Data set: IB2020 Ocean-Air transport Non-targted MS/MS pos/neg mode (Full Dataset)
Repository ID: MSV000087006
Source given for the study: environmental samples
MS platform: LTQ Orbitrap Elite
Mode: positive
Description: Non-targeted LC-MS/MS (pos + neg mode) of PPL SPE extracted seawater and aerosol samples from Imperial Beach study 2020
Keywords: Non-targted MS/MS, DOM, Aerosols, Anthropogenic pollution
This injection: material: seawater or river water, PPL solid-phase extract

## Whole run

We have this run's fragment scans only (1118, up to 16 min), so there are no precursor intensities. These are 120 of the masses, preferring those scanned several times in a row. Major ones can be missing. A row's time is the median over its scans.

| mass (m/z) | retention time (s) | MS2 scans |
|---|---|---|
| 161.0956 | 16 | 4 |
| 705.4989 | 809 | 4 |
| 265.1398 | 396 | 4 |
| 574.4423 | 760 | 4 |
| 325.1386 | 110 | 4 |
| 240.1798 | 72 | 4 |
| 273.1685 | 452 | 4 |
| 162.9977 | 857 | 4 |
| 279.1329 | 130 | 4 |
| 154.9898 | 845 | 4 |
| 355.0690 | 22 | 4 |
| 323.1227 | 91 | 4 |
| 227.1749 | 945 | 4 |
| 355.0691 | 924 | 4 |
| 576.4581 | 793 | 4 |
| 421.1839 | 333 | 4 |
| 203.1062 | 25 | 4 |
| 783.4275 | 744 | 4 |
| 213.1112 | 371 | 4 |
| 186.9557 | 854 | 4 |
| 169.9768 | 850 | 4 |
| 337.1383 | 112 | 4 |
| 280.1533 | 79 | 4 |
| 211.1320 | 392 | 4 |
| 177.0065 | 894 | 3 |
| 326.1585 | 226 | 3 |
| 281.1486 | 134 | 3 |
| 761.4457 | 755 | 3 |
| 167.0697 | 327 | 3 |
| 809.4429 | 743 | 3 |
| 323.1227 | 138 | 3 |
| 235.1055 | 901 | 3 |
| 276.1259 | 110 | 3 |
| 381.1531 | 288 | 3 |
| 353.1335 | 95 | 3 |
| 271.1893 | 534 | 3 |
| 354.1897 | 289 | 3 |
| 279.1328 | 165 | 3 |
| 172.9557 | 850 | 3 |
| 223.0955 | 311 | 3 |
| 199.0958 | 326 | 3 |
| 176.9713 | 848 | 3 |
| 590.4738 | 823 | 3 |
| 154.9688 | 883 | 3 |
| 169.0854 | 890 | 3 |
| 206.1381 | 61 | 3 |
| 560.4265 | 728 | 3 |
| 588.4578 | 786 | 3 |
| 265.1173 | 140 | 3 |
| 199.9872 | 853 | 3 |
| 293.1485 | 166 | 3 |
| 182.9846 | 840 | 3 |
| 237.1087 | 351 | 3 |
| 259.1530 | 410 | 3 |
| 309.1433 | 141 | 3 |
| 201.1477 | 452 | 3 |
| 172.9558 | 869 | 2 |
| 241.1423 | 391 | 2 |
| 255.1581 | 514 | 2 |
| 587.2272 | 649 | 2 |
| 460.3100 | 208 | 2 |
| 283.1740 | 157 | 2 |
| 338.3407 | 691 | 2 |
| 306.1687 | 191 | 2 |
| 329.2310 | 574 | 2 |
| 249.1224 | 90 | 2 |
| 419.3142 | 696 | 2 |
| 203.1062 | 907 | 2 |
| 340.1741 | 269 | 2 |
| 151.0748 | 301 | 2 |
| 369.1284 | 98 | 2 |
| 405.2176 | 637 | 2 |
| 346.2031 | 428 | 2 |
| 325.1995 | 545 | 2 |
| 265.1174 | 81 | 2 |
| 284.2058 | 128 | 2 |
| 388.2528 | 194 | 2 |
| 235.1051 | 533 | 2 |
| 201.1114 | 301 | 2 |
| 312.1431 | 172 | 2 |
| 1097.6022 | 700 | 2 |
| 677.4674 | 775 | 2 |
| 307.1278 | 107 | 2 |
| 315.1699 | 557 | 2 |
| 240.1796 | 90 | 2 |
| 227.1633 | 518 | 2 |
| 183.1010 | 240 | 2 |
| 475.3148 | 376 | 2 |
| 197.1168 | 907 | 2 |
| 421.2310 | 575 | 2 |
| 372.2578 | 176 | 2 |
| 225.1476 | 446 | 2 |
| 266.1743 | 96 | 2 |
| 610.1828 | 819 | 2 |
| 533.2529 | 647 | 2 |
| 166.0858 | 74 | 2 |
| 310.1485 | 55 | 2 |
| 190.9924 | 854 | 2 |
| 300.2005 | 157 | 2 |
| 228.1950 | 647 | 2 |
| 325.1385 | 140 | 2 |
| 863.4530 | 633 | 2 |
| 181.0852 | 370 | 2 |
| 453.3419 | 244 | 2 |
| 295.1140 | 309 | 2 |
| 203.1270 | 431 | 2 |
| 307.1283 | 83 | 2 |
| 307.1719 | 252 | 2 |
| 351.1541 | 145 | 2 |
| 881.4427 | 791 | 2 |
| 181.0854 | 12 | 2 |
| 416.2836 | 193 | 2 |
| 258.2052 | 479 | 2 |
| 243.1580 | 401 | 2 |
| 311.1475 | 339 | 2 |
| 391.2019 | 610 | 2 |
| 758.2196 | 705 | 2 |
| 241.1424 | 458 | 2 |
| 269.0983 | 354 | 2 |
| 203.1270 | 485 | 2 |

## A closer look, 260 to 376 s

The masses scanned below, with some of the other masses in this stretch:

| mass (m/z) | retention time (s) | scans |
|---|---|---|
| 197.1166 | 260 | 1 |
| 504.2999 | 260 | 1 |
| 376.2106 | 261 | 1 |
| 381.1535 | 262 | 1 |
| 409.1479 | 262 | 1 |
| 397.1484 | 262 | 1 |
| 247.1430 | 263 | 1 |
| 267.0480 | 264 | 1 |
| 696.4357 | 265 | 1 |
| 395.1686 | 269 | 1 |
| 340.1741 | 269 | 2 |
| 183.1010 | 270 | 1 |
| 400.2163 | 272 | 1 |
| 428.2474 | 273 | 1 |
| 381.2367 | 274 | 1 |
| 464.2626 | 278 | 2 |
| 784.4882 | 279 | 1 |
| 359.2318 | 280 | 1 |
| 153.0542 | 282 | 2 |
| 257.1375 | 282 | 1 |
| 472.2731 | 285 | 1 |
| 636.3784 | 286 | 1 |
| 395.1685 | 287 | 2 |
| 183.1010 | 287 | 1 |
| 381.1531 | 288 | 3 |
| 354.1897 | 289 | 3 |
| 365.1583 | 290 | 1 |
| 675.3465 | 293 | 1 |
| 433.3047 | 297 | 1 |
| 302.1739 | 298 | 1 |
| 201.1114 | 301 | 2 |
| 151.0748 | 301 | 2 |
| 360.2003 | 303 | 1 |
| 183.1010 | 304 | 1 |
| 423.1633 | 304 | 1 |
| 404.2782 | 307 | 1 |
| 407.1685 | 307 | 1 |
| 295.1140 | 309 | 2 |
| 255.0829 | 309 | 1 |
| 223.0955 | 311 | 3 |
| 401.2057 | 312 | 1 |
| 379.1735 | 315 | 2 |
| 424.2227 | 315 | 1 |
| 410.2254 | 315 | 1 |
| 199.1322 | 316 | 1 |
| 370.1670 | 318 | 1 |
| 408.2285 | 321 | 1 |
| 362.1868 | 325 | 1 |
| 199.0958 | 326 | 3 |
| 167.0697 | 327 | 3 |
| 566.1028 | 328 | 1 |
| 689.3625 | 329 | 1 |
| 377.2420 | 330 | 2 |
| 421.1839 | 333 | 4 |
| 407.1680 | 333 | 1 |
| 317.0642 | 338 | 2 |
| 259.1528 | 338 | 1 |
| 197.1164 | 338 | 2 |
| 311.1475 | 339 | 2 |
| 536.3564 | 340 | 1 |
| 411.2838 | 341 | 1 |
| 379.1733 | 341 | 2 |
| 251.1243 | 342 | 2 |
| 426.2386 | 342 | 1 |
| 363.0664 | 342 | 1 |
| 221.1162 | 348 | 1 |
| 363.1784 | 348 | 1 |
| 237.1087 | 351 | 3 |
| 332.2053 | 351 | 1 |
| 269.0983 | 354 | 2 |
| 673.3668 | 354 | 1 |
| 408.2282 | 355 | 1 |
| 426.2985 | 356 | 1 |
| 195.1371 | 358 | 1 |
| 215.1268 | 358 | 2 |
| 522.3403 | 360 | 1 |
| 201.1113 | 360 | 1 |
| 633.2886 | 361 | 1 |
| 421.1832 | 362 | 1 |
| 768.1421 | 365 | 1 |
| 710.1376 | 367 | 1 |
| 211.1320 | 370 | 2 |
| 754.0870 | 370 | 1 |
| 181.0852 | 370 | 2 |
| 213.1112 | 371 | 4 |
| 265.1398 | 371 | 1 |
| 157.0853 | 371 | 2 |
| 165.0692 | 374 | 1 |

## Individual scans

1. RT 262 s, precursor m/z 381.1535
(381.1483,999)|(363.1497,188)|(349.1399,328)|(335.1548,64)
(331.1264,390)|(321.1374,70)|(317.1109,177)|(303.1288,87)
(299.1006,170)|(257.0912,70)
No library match. Formula: undetermined.

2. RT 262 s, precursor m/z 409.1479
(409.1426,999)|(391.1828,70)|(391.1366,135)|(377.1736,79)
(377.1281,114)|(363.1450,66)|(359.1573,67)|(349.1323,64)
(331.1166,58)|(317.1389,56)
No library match. Formula: undetermined. Mass differences fit H2O to 391.1366.

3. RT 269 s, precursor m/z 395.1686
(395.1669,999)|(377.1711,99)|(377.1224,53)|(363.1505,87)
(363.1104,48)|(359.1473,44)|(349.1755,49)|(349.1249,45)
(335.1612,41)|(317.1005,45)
Composition C20H27O8+; not identified further. This scan alone may not settle the call.

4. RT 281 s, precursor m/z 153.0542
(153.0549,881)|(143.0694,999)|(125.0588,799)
Composition C8H9O3+; not identified further.

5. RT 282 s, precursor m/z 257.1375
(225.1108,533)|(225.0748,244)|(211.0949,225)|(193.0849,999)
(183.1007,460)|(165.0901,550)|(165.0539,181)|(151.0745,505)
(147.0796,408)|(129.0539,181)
Likely formula C13H20O5 ([M+H]+, ion C13H21O5+). Confidence 0.84.
Annotated peaks: 129.0539 = C6H9O3+; 147.0796 = C10H11O+; 151.0745 = C9H11O2+; 165.0901 = C10H13O2+; 183.1007 = C10H15O3+; 193.0849 = C11H13O3+; 211.0949 = C11H15O4+; 225.1108 = C12H17O4+

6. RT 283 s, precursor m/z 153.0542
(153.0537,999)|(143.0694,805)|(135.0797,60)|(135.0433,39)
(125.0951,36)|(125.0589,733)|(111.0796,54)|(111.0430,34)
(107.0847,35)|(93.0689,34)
Composition C8H9O3+; not identified further. This scan alone may not settle the call.

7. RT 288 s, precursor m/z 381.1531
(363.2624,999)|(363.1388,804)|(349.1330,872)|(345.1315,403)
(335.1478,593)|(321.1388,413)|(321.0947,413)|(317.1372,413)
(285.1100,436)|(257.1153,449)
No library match. Formula: undetermined. Mass differences fit 2 H2O to 345.1315, CH2O2 to 335.1478, CH2O2 + H2O to 317.1372.

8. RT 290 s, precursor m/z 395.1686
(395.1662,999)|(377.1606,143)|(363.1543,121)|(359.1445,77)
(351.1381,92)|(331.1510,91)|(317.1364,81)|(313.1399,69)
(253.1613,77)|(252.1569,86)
Likely formula C20H26O8 ([M+H]+, ion C20H27O8+).

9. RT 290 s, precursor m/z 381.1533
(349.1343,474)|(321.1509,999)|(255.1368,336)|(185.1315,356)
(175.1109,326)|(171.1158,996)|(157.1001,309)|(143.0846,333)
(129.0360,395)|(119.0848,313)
Composition C19H25O8+; not identified further. This scan alone may not settle the call. Confidence 0.93.
Annotated peaks: 119.0848 = C9H11+; 143.0846 = C11H11+; 157.1001 = C12H13+; 171.1158 = C13H15+; 175.1109 = C12H15O+; 185.1315 = C14H17+; 255.1368 = C17H19O2+

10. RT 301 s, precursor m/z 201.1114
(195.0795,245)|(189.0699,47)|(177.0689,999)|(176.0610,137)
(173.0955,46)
Composition C10H17O4+; not identified further. Another ion of the same compound would help confirm this.

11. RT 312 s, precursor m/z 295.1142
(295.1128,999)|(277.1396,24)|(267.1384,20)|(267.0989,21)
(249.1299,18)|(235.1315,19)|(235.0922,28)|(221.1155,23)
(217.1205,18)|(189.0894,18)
Tentative composition C13H20NaO6+. Another ion of the same compound would help confirm this. Confidence 0.87.
Annotated peaks: 189.0894 = C12H13O2+; 221.1155 = C13H17O3+; 235.0922 = C11H16NaO4+; 295.1128 = C13H20NaO6+ precursor

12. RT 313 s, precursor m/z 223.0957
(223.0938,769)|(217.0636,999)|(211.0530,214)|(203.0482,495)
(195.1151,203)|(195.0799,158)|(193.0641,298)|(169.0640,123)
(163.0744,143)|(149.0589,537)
Composition C12H15O4+; not identified further. This scan alone may not settle the call.

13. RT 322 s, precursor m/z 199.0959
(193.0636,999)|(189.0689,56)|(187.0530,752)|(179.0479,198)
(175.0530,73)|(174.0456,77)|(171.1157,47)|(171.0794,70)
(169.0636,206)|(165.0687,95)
Composition C10H15O4+; not identified further. This scan alone may not settle the call.

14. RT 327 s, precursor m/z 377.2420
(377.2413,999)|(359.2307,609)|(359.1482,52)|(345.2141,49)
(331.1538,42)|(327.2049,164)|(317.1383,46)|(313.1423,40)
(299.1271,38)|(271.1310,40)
Tentative composition C21H33N2O4+. Confidence 0.84.
Annotated peaks: 327.2049 = C20H27N2O2+; 345.2141 = C20H29N2O3+; 359.2307 = C21H31N2O3+; 377.2413 = C21H33N2O4+ precursor

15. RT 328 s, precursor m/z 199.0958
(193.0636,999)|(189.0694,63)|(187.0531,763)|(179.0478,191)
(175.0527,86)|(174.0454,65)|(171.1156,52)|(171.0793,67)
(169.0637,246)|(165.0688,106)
Composition C10H15O4+; not identified further. This scan alone may not settle the call.

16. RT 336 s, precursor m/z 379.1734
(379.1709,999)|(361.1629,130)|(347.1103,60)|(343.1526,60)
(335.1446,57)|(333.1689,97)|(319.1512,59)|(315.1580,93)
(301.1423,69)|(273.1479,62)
Likely formula C20H26O7 ([M+H]+, ion C20H27O7+).

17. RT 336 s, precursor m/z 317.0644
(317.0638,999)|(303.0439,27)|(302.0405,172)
Composition C16H13O7+; not identified further. Confidence 1.00. Class: Flavonoids.
Annotated peaks: 302.0405 = C15H10O7+•; 317.0638 = C16H13O7+ precursor

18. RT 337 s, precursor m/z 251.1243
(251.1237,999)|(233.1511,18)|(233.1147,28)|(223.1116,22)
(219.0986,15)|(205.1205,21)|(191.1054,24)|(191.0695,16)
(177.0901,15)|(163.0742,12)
Likely formula C12H20O4 ([M+Na]+, ion C12H20NaO4+).

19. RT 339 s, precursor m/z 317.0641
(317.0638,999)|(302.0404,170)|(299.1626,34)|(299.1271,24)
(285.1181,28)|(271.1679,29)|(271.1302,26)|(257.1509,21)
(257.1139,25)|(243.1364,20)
Composition C16H13O7+; not identified further.

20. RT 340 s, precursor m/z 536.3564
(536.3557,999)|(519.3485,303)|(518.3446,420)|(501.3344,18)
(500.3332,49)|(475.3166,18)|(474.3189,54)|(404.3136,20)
Tentative composition C30H50NO7+. Confidence 0.83.
Annotated peaks: 404.3136 = C25H42NO3+; 474.3189 = C28H44NO5+; 500.3332 = C30H46NO5+; 518.3446 = C30H48NO6+; 536.3557 = C30H50NO7+ precursor

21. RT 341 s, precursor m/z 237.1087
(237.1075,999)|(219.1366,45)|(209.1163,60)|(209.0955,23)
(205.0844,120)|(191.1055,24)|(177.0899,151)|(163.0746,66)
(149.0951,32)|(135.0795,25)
Tentative composition C11H18NaO4+. May be an in-source fragment.

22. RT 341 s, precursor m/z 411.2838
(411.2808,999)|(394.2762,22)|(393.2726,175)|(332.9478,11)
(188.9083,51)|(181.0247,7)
Tentative composition C22H39N2O5+. Confidence 0.71.
Annotated peaks: 393.2726 = C22H37N2O4+; 411.2808 = C22H39N2O5+ precursor
Candidates for C22H38N2O5 [M+H]+, with the chance of each: 0.07 CCC1C2CC(O)CCC2NC2C1CN1C(O)C3COC(O)C(O)(CC)C3CC21; 0.06 CC12COC(CN)OC1CCC1(C)C(CC(=O)N3CCCC3CO)C(O)CCC21; 0.87 something else

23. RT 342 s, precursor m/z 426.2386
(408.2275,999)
Likely formula C23H36ClNO4 ([M+H]+, ion C23H37ClNO4+). Confidence 0.82.
Annotated peaks: 408.2275 = C23H35ClNO3+
Candidates for C23H36ClNO4 [M+H]+, with the chance of each: 0.45 CC(=CCC1CCCC2(CCCC2C(C)C=CC(O)C=C(Cl)CCO)N1)C(=O)O; 0.55 something else

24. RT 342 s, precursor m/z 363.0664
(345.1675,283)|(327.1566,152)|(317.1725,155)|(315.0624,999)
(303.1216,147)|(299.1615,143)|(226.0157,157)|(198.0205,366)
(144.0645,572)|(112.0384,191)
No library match. Tentative formulas, best first: C13H19N2O6S2+, score 0.14. Mass differences fit CH4S to 315.0624. Small ions: 144.0645 C6H10NO3+, 112.0384 C5H6NO2+.

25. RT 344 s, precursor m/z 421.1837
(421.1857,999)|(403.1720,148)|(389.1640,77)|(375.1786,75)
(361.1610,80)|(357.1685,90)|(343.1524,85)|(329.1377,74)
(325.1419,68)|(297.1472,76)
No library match. Formula: undetermined. Mass differences fit H2O to 403.1720, C2H4O2 to 361.1610.

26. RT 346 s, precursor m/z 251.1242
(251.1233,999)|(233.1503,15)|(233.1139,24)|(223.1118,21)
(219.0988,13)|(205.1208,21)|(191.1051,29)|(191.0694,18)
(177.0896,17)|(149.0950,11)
Likely formula C12H20O4 ([M+Na]+, ion C12H20NaO4+).

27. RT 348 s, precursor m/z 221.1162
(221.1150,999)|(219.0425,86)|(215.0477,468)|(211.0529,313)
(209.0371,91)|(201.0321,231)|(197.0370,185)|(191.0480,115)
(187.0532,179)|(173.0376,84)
Composition C13H17O3+; not identified further. This scan alone may not settle the call.

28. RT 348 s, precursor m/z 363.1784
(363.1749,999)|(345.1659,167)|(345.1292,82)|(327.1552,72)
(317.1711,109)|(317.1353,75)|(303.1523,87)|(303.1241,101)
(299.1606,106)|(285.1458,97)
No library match. Formula: undetermined. Mass differences fit H2O to 345.1659, CH2O2 to 317.1711, C2H6O to 317.1353, CH2O2 + H2O to 299.1606.

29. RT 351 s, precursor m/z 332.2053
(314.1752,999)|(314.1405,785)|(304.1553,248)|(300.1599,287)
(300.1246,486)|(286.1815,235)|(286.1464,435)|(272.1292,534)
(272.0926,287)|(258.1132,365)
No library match. Formula: undetermined.

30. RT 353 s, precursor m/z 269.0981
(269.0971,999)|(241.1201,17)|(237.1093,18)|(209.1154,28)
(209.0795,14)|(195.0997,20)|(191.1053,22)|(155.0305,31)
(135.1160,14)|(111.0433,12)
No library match. Formula: undetermined. Small ions: 111.0433 C6H7O2+.

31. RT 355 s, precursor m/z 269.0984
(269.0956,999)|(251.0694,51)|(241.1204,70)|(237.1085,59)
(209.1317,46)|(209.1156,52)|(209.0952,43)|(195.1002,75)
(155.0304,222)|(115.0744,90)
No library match. Formula: undetermined. Small ions: 115.0744 C6H11O2+.

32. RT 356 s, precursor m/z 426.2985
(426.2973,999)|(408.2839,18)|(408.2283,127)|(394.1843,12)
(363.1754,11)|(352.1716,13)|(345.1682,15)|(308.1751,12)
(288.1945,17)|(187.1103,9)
Composition C27H40NO3+; not identified further. This scan alone may not settle the call.

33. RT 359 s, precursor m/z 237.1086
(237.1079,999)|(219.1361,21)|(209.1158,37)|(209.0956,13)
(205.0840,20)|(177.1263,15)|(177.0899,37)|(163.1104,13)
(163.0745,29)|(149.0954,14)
Composition C11H18NaO4+; not identified further. Another ion of the same compound would help confirm this.

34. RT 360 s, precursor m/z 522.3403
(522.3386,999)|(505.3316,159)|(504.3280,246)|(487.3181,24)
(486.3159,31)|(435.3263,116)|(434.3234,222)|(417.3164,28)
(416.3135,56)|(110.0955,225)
Tentative composition C29H48NO7+. Confidence 0.70.
Annotated peaks: 110.0955 = C7H12N+; 416.3135 = C26H42NO3+; 434.3234 = C26H44NO4+; 504.3280 = C29H46NO6+; 522.3386 = C29H48NO7+ precursor

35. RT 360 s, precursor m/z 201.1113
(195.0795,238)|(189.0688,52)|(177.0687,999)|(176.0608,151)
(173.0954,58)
Tentative composition C10H17O4+. May be an in-source fragment.

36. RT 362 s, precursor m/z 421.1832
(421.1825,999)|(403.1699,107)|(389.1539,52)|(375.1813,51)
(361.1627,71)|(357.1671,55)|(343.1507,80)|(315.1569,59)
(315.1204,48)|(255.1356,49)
Likely formula C22H28O8 ([M+H]+, ion C22H29O8+). Confidence 0.87.
Annotated peaks: 255.1356 = C17H19O2+; 315.1204 = C18H19O5+; 315.1569 = C19H23O4+; 343.1507 = C20H23O5+; 357.1671 = C21H25O5+; 361.1627 = C20H25O6+; 421.1825 = C22H29O8+ precursor

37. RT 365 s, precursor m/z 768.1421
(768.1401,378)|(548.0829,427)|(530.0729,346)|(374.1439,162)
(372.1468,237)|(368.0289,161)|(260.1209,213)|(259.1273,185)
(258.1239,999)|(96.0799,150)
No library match. Formula: undetermined. Small ions: 96.0799 C6H10N+.

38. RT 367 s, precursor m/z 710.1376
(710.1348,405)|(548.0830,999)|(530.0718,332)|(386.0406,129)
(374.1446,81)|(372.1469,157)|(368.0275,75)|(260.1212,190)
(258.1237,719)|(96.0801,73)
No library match. Formula: undetermined. Mass differences fit C6H10O5 to 548.0830, C6H12O6 to 530.0718. Small ions: 96.0801 C6H10N+.

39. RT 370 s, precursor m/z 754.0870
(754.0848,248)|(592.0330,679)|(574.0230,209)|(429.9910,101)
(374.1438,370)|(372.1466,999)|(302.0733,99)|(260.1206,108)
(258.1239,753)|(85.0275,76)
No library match. Formula: undetermined. Mass differences fit C6H10O5 to 592.0330, C6H12O6 to 574.0230. Small ions: 85.0275 C4H5O2+.

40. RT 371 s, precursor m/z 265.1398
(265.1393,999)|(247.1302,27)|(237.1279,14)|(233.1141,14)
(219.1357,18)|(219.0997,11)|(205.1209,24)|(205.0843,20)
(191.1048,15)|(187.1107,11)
Tentative composition C13H22NaO4+. This spectrum alone may not be enough to confirm it.

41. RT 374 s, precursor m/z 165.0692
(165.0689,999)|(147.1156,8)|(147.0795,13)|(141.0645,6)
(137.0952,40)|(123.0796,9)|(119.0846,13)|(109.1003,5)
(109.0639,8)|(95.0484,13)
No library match. Formula: undetermined.

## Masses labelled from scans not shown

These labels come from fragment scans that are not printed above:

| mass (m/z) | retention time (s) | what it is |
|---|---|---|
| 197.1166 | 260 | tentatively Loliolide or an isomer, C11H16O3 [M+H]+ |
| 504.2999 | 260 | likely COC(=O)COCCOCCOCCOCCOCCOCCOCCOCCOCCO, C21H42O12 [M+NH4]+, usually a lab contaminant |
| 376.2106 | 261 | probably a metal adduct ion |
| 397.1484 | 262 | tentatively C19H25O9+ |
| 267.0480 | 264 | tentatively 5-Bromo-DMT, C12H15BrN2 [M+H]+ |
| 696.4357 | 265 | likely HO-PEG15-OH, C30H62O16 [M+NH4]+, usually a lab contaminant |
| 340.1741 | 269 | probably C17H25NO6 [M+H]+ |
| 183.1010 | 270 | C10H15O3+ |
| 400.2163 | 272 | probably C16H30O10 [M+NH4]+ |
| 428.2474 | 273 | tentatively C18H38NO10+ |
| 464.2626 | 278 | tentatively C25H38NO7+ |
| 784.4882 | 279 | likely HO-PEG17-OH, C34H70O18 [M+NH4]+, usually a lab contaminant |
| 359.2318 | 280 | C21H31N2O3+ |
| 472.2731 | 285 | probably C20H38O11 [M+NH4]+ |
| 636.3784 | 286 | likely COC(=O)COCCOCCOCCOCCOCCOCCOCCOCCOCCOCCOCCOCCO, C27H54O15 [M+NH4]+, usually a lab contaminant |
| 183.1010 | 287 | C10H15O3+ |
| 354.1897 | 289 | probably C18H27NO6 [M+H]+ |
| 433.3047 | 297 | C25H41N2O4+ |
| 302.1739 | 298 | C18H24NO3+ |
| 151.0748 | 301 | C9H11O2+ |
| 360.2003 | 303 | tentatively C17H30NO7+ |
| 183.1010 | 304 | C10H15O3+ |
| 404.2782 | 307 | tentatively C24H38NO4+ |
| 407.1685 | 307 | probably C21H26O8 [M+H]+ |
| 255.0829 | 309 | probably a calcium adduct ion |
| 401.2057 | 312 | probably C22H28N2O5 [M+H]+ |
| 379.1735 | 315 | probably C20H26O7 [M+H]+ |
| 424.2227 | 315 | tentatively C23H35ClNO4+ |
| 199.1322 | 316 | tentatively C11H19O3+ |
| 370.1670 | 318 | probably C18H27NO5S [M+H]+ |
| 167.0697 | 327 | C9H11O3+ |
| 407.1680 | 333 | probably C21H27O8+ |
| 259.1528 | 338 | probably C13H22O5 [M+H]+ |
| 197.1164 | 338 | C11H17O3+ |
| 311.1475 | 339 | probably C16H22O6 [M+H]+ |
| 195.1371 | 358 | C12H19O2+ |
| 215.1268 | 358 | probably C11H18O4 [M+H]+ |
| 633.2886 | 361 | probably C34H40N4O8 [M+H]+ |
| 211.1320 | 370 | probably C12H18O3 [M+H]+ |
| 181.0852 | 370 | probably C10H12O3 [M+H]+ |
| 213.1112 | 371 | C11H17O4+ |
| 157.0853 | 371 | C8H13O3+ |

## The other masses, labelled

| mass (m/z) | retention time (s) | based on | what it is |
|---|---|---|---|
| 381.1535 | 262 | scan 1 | not assigned |
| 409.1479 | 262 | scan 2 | not assigned |
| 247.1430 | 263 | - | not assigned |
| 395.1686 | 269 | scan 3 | probably C20H27O8+ |
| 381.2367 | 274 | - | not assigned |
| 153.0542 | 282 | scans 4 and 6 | probably C8H9O3+ |
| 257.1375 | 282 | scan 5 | probably C13H20O5 [M+H]+ |
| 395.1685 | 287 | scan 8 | probably C20H26O8 [M+H]+ |
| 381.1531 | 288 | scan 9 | probably C19H25O8+ |
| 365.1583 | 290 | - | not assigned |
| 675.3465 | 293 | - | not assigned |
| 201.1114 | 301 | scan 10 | probably C10H17O4+ |
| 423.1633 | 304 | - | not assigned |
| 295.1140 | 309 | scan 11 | tentatively C13H20NaO6+ |
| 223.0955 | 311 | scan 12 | probably C12H15O4+ |
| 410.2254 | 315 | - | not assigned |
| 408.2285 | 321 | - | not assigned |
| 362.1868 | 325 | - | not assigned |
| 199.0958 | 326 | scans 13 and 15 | probably C10H15O4+ |
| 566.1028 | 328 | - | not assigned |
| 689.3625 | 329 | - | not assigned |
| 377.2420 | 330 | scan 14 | tentatively C21H33N2O4+ |
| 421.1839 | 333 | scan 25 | not assigned |
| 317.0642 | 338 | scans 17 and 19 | C16H13O7+ |
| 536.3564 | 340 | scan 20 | tentatively C30H50NO7+ |
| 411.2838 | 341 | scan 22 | tentatively C22H39N2O5+ |
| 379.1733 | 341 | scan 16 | probably C20H26O7 [M+H]+ |
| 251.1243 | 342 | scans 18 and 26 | probably C12H20O4 [M+Na]+ |
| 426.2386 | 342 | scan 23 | probably C23H36ClNO4 [M+H]+ |
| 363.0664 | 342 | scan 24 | not assigned |
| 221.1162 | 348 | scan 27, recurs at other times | probably C13H17O3+ (perhaps background, or a peak's tail) |
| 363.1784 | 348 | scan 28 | not assigned |
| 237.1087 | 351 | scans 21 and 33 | tentatively C11H18NaO4+ |
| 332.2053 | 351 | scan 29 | not assigned |
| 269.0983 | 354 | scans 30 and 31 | not assigned |
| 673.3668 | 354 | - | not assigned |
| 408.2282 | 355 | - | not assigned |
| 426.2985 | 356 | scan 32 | probably C27H40NO3+ |
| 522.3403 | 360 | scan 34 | tentatively C29H48NO7+ |
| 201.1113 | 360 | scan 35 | tentatively C10H17O4+ |
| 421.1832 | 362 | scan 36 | probably C22H28O8 [M+H]+ |
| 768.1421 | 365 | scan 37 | not assigned |
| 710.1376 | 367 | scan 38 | not assigned |
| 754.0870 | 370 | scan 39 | not assigned |
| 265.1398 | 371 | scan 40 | tentatively C13H22NaO4+ |
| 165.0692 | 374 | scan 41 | not assigned |